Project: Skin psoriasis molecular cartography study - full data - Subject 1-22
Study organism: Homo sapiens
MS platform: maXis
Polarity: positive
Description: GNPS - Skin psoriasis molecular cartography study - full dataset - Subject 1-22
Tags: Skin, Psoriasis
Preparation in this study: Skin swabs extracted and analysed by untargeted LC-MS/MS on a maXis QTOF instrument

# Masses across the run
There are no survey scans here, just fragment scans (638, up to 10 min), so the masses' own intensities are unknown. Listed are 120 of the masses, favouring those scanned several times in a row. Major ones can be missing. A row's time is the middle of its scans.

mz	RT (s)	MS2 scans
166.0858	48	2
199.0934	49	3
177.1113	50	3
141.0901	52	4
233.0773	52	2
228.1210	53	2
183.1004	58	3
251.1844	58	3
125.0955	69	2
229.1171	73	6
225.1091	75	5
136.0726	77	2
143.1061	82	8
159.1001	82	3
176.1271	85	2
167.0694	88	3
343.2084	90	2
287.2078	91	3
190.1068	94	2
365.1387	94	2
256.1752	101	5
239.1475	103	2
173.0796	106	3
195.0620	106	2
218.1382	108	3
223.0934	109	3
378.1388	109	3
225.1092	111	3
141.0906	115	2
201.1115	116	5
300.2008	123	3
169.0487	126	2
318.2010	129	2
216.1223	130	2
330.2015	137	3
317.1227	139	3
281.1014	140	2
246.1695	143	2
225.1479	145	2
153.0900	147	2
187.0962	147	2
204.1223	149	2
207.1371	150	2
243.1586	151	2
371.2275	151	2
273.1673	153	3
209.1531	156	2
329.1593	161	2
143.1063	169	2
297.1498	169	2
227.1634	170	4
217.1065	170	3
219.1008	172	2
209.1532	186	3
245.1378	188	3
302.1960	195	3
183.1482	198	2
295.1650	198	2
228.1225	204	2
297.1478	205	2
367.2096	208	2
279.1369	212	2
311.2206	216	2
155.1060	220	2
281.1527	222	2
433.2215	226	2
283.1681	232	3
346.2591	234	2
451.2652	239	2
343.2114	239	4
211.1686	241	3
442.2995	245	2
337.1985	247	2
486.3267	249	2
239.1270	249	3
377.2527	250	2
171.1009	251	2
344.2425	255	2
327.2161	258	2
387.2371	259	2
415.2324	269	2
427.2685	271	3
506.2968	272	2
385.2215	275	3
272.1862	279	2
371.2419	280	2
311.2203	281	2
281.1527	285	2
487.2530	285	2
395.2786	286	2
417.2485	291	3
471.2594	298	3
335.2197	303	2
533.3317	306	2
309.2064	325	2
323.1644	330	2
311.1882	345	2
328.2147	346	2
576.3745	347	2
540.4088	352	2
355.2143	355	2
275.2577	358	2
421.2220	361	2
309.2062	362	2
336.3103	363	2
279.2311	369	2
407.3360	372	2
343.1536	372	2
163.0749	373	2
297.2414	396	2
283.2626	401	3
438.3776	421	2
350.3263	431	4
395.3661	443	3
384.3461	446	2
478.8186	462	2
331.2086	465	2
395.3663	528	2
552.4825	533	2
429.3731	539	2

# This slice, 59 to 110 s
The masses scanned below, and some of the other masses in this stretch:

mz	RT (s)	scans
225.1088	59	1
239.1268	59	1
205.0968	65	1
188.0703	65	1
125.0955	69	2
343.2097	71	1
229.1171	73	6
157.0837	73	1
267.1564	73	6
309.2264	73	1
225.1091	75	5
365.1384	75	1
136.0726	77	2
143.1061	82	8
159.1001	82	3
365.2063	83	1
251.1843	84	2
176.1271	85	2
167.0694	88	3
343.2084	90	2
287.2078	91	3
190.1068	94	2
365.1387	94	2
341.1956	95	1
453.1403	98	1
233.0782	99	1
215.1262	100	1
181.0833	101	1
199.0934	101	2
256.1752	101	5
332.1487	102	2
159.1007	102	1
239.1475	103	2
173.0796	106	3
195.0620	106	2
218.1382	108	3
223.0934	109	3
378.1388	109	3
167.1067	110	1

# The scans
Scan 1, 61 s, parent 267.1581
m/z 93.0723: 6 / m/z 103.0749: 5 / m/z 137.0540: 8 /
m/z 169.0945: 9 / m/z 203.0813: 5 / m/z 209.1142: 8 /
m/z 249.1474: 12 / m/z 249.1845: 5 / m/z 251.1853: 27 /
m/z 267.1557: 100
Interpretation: Ion formula probably C15H23O4+.

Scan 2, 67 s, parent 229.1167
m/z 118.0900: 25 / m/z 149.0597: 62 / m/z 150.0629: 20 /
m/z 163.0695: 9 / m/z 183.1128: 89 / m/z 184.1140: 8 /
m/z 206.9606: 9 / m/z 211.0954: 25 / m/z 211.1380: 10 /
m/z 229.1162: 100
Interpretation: Ion C10H17N2O4+, likely [M+H]+ of C10H16N2O4; structure open. This scan alone may not settle the call.
Assigned peaks:
  149.0597 C9H9O2+
  163.0695 C5H11N2O4+ loss of C5H6
  183.1128 C9H15N2O2+ loss of CH2O2
  229.1162 C10H17N2O4+ (precursor)
Chance of each structure for C10H16N2O4 [M+H]+:
  Pyroglutamylvaline, CC(C)C(NC(=O)C1CCC(=O)N1)C(=O)O (16%)
  not listed (84%)

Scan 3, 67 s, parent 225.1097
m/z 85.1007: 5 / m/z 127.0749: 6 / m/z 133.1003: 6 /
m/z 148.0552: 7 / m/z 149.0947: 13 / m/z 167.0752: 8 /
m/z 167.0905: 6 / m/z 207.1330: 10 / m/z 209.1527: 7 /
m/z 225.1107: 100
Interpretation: Fragments with one fitting formula: 133.1003 C10H13+, 85.1007 C6H13+.

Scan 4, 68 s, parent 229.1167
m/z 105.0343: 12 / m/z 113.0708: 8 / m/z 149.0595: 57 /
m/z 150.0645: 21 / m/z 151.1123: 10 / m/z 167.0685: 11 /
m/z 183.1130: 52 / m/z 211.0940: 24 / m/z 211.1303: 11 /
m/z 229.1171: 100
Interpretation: Ion C10H17N2O4+, likely [M+H]+ of C10H16N2O4; structure open. This scan alone may not settle the call.
Assigned peaks:
  113.0708 C5H9N2O+
  149.0595 C9H9O2+
  167.0685 C9H11O3+ loss of CH6N2O
  183.1130 C9H15N2O2+ loss of CH2O2
  229.1171 C10H17N2O4+ (precursor)
Chance of each structure for C10H16N2O4 [M+H]+:
  Pyroglutamylvaline, CC(C)C(NC(=O)C1CCC(=O)N1)C(=O)O (18%)
  not listed (82%)

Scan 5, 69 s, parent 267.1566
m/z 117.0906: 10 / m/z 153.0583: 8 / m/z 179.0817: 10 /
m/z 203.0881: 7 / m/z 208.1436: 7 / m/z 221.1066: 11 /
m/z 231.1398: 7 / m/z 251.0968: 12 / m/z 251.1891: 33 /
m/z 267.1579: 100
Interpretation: Ion formula probably C15H23O4+. This scan alone may not settle the call.

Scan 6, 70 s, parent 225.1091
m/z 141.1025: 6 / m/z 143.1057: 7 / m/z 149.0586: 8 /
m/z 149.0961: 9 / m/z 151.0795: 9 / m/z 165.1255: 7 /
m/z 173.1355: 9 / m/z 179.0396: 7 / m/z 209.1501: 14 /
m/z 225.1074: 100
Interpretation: Unassigned.

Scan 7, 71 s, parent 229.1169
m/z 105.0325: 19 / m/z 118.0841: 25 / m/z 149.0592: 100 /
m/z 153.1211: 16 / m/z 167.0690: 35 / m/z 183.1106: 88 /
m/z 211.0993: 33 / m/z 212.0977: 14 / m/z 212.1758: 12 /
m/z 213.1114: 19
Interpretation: Losses from the precursor: CH2O2 to 183.1106. Ranked ion formulas (unconfirmed): C10H17N2O4+ 0.29.

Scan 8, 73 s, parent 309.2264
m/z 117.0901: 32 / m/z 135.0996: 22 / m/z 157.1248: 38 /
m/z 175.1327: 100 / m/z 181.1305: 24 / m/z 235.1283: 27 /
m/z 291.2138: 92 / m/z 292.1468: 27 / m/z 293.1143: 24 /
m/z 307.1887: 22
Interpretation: Ion formula probably C15H33O6+. Some main peaks are unassigned, so the spectrum may be mixed.

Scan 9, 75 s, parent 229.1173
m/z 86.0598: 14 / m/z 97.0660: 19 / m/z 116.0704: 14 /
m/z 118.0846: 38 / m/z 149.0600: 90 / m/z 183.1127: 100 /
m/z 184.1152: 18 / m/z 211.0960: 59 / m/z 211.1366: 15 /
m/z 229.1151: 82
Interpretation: Ion C10H17N2O4+, likely [M+H]+ of C10H16N2O4; structure open. This scan alone may not settle the call.
Assigned peaks:
  86.0598 C4H8NO+
  116.0704 C5H10NO2+
  118.0846 C5H12NO2+
  149.0600 C9H9O2+
  183.1127 C9H15N2O2+ loss of CH2O2
  229.1151 C10H17N2O4+ (precursor)
Chance of each structure for C10H16N2O4 [M+H]+:
  Pyroglutamylvaline, CC(C)C(NC(=O)C1CCC(=O)N1)C(=O)O (17%)
  not listed (83%)

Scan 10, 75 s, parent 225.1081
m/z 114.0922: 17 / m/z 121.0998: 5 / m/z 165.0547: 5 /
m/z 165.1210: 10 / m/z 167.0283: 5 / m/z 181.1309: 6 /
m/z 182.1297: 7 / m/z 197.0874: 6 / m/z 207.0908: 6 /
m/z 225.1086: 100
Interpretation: Ion formula probably C10H18NaO4+. This scan alone may not settle the call.

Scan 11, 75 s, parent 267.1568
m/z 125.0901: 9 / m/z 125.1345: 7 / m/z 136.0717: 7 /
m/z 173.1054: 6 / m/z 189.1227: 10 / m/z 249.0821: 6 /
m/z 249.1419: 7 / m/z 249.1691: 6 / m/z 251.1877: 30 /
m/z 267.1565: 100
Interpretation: Ion formula probably C15H23O4+. This scan alone may not settle the call.

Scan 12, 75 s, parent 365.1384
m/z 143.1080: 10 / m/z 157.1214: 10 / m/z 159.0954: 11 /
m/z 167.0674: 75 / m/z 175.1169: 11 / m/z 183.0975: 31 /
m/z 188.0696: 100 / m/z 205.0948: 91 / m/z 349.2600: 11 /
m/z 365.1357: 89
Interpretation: No confident match or formula.

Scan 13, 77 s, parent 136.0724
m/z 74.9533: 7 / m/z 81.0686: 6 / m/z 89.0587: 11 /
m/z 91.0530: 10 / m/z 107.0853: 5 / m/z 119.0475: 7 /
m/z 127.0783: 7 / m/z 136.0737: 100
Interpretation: Ion formula probably C6H11NNaO+. Another ion of the same compound would help confirm this.

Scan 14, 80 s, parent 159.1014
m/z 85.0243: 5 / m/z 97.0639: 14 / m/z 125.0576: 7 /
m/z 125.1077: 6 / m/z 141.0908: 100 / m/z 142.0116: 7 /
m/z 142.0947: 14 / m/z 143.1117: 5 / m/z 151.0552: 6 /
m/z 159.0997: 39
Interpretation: Ion C8H15O3+, likely [M+H]+ of C8H14O3; structure open. This scan alone may not settle the call.
Assigned peaks:
  97.0639 C6H9O+ loss of C2H6O2
  141.0908 C8H13O2+ loss of H2O
  159.0997 C8H15O3+ (precursor)

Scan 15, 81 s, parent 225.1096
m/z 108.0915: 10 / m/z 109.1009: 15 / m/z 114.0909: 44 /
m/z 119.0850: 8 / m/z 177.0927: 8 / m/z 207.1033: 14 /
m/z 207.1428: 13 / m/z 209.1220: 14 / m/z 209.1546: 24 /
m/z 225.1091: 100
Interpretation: Ion formula probably C10H18NaO4+. This scan alone may not settle the call.

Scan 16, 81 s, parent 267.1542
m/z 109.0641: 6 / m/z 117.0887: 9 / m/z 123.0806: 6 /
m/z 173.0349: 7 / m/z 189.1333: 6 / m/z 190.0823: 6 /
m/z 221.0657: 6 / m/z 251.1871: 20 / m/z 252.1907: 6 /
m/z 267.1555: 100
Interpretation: Fragments with one fitting formula: 123.0806 C8H11O+.

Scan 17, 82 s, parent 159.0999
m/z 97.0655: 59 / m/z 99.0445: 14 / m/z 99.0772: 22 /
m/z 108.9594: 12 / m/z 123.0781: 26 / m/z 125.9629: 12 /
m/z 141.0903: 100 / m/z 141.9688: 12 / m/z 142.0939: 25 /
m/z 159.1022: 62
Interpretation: Losses from the precursor: 2 H2O to 123.0781. Fragments with one fitting formula: 99.0445 C5H7O2+.

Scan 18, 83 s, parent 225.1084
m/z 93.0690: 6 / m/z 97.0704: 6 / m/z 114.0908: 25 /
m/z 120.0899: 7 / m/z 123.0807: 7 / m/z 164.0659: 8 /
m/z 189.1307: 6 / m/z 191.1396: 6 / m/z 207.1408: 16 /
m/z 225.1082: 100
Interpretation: Ion formula probably C10H18NaO4+. This scan alone may not settle the call.

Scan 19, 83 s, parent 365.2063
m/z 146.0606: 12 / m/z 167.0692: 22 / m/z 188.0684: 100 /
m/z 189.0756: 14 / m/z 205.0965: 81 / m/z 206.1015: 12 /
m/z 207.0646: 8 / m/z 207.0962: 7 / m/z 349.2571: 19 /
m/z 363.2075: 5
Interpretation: Ranked ion formulas (unconfirmed): C19H29N2O5+ 0.33.

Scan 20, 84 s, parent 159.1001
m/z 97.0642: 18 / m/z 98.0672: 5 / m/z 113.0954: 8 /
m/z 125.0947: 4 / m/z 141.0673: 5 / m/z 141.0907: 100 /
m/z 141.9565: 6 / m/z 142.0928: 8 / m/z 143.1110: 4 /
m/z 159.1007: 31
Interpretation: Ion C8H15O3+, likely [M+H]+ of C8H14O3; structure open.
Assigned peaks:
  97.0642 C6H9O+ loss of C2H6O2
  113.0954 C7H13O+ loss of CH2O2
  141.0907 C8H13O2+ loss of H2O
  159.1007 C8H15O3+ (precursor)

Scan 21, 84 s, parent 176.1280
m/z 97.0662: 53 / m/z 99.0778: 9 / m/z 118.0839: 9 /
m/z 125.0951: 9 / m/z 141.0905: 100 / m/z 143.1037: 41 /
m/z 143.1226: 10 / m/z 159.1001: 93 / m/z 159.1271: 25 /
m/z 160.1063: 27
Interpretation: Appears at about the same time as scan 14, and together they fit one molecule, C8H14O3, as [M+H]+ there and [M+NH4]+ here. That would make the ion C8H18NO3+.
Assigned peaks:
  141.0905 C8H13O2+ loss of H2O + NH3
  159.1001 C8H15O3+ loss of NH3

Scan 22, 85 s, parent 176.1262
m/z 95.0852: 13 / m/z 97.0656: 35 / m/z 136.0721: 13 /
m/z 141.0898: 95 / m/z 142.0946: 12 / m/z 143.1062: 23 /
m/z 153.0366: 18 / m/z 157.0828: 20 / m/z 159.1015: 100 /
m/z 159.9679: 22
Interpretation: Elutes with scan 14, and the two masses fit one molecule, C8H14O3, as [M+H]+ there and [M+NH4]+ here. Going by this scan only: Fragments with one fitting formula: 159.1015 C8H15O3+.

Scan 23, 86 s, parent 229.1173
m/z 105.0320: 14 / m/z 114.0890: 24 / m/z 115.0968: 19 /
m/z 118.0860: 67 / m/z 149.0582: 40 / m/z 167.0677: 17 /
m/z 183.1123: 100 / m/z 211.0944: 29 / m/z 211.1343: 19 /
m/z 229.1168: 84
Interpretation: Ion formula probably C10H17N2O4+.
Assigned peaks:
  105.0320 C7H5O+
  118.0860 C5H12NO2+
  149.0582 C9H9O2+
  183.1123 C9H15N2O2+ loss of CH2O2
  229.1168 C10H17N2O4+ (precursor)
Chance of each structure for C10H16N2O4 [M+H]+:
  Pyroglutamylvaline, CC(C)C(NC(=O)C1CCC(=O)N1)C(=O)O (21%)
  not listed (79%)

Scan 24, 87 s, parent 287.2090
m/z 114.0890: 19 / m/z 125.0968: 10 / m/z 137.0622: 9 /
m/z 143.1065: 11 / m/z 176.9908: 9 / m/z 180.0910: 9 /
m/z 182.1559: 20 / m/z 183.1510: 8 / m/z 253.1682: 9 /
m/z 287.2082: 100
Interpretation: Unassigned.

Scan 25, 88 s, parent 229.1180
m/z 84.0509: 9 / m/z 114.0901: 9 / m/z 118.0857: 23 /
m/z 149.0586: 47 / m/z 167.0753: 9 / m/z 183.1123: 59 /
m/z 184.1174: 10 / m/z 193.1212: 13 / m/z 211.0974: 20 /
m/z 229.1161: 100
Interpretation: Ion C10H17N2O4+, likely [M+H]+ of C10H16N2O4; structure open.
Assigned peaks:
  114.0901 C6H12NO+
  118.0857 C5H12NO2+
  149.0586 C9H9O2+
  183.1123 C9H15N2O2+ loss of CH2O2
  229.1161 C10H17N2O4+ (precursor)

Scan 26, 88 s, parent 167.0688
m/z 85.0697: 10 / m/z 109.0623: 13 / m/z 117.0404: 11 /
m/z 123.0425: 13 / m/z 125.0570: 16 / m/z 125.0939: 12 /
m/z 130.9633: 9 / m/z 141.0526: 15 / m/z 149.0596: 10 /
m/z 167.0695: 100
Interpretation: Ion formula probably C9H11O3+. This scan alone may not settle the call.

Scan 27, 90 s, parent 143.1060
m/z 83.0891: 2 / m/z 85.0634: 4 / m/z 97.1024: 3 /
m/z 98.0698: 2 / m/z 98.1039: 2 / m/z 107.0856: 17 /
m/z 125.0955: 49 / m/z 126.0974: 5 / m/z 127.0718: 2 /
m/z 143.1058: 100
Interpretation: Ion C8H15O2+, likely [M+H]+ of C8H14O2; structure open. This scan alone may not settle the call.
Assigned peaks:
  85.0634 C5H9O+ loss of C3H6O
  107.0856 C8H11+ loss of 2 H2O
  125.0955 C8H13O+ loss of H2O
  143.1058 C8H15O2+ (precursor)
Chance of each structure for C8H14O2 [M+H]+:
  gamma-Octanolactone, CCCCC1CCC(=O)O1 (9%)
  3,6-Octanedione, CCC(=O)CCC(=O)CC (4%)
  6-methylheptane-2,5-dione, CC(=O)CCC(=O)C(C)C (3%)
  3-methylheptane-2,6-dione, CC(=O)CCC(C)C(C)=O (3%)
  2,5-Octanedione, CCCC(=O)CCC(C)=O (3%)
  not listed (78%)

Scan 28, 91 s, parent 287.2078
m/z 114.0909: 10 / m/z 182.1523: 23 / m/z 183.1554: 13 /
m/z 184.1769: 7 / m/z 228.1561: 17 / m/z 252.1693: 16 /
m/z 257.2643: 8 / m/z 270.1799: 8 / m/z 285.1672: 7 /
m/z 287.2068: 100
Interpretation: Losses from the precursor: NH3 to 270.1799, H2O + NH3 to 252.1693. Ranked ion formulas (unconfirmed): C13H27N4O3+ 0.65. The first would be C13H26N4O3 as [M+H]+. Assuming C13H27N4O3+: fragments: 270.1799 C13H24N3O3+, 252.1693 C13H22N3O2+, 182.1523 C11H20NO+, 114.0909 C6H12NO+.

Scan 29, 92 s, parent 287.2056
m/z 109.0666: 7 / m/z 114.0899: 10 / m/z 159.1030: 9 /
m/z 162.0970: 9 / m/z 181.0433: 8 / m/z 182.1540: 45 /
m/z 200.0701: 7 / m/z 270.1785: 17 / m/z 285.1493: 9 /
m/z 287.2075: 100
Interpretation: Losses from the precursor: NH3 to 270.1785. Ranked ion formulas (unconfirmed): C13H27N4O3+ 0.47.

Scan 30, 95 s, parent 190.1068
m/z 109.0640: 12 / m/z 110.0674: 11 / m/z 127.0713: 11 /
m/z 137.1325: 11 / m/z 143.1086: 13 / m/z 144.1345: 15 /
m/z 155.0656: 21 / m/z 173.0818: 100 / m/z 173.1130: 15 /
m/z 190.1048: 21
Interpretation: Ion formula C8H16NO4+; adduct and structure open.

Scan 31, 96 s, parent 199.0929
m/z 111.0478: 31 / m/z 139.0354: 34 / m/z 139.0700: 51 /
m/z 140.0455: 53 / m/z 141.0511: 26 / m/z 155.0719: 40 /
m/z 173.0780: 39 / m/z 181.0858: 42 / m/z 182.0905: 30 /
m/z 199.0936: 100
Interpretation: Ion formula probably C8H16NaO4+. Another ion of the same compound would help confirm this. Some main peaks are unassigned, so the spectrum may be mixed.

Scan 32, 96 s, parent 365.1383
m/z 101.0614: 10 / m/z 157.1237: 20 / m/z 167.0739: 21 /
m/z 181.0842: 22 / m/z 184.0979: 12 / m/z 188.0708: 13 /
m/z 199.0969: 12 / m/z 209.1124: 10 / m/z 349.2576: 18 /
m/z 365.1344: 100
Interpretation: No annotation.

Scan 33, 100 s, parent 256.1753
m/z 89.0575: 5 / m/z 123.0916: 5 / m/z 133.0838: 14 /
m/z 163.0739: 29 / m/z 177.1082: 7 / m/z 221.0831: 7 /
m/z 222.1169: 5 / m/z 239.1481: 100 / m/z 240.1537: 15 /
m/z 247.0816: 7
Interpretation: Ion formula probably C10H26NO6+. Another ion of the same compound would help confirm this.
Assigned peaks:
  239.1481 C10H23O6+ loss of NH3

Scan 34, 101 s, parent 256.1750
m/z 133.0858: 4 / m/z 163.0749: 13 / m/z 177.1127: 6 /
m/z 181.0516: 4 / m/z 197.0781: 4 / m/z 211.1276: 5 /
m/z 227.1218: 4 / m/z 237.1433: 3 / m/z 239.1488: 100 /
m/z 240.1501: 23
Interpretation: Losses from the precursor: NH3 to 239.1488.

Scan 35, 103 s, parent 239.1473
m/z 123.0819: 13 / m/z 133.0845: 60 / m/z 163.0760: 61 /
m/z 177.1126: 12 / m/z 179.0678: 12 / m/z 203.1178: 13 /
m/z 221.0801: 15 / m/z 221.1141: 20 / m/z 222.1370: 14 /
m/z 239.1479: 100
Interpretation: Ion formula probably C10H23O6+. This scan alone may not settle the call.

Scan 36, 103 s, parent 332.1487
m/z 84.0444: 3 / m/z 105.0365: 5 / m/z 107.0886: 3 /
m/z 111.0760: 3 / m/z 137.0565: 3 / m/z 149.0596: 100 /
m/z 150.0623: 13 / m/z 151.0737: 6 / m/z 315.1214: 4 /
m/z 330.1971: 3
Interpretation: Ion formula probably C18H22NO5+. This scan alone may not settle the call.
Assigned peaks:
  149.0596 C9H9O2+
  151.0737 C9H11O2+
  315.1214 C18H19O5+ loss of NH3

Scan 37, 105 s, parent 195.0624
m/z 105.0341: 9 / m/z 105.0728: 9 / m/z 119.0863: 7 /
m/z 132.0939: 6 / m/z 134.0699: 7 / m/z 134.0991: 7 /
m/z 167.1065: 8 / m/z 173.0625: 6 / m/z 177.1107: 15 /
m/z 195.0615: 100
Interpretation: Ion formula probably C8H12NaO4+. Another ion of the same compound would help confirm this.

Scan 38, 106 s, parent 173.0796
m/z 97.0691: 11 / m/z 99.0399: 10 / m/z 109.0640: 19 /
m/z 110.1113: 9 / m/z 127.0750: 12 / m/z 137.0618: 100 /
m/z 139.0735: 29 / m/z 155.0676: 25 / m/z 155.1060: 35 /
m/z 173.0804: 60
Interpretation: Ion formula probably C8H13O4+. This scan alone may not settle the call.

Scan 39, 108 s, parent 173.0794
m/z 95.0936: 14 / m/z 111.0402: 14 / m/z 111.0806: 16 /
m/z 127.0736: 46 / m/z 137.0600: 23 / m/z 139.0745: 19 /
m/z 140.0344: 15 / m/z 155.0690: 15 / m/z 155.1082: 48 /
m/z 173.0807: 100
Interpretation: Ion formula probably C8H13O4+. This scan alone may not settle the call.

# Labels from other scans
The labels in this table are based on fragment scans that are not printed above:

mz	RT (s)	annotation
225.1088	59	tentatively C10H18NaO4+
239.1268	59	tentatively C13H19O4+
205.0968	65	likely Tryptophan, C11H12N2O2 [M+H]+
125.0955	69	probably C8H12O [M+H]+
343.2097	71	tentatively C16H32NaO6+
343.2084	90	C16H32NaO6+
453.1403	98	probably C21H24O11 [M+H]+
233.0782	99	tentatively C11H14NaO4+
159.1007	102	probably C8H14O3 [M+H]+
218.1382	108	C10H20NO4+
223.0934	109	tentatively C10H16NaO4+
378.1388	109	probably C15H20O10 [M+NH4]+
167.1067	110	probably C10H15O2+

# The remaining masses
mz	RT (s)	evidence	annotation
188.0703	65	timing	probably [M+H-NH3]+ of the molecule that gives 205.0968 (likely Tryptophan)
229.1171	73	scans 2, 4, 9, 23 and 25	probably C10H16N2O4 [M+H]+
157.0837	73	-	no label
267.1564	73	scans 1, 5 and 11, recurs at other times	tentatively C15H23O4+ (perhaps background, or a peak's tail)
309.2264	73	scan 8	tentatively C15H33O6+ (the spectrum may be mixed)
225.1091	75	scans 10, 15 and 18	tentatively C10H18NaO4+
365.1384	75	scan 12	no label
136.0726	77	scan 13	tentatively C6H11NNaO+
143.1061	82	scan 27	probably C8H14O2 [M+H]+
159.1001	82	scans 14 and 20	probably C8H14O3 [M+H]+
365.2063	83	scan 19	no label
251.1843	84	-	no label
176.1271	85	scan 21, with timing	probably [M+NH4]+ of the molecule that gives 159.1001 (C8H14O3)
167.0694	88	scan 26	tentatively C9H11O3+
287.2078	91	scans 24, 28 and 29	no label
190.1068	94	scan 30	probably C8H16NO4+
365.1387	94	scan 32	no label
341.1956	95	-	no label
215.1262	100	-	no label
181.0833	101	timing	probably [M+Na]+ of the molecule that gives 159.1007 (C8H14O3)
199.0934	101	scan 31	tentatively C8H16NaO4+ (the spectrum may be mixed)
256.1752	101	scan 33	tentatively C10H26NO6+
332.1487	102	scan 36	tentatively C18H22NO5+
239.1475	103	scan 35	tentatively C10H23O6+
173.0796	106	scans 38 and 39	tentatively C8H13O4+
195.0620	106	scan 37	tentatively C8H12NaO4+

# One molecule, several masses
- At 65 s, 2 masses probably come from one molecule, likely Tryptophan (C11H12N2O2): 205.0968 [M+H]+ and 188.0703 [M+H-NH3]+.
- At 82 s, 2 masses probably come from one molecule, C8H14O3: 159.1001 [M+H]+ and 176.1271 [M+NH4]+.
- At 102 s, 2 masses probably come from one molecule, C8H14O3: 159.1007 [M+H]+ and 181.0833 [M+Na]+.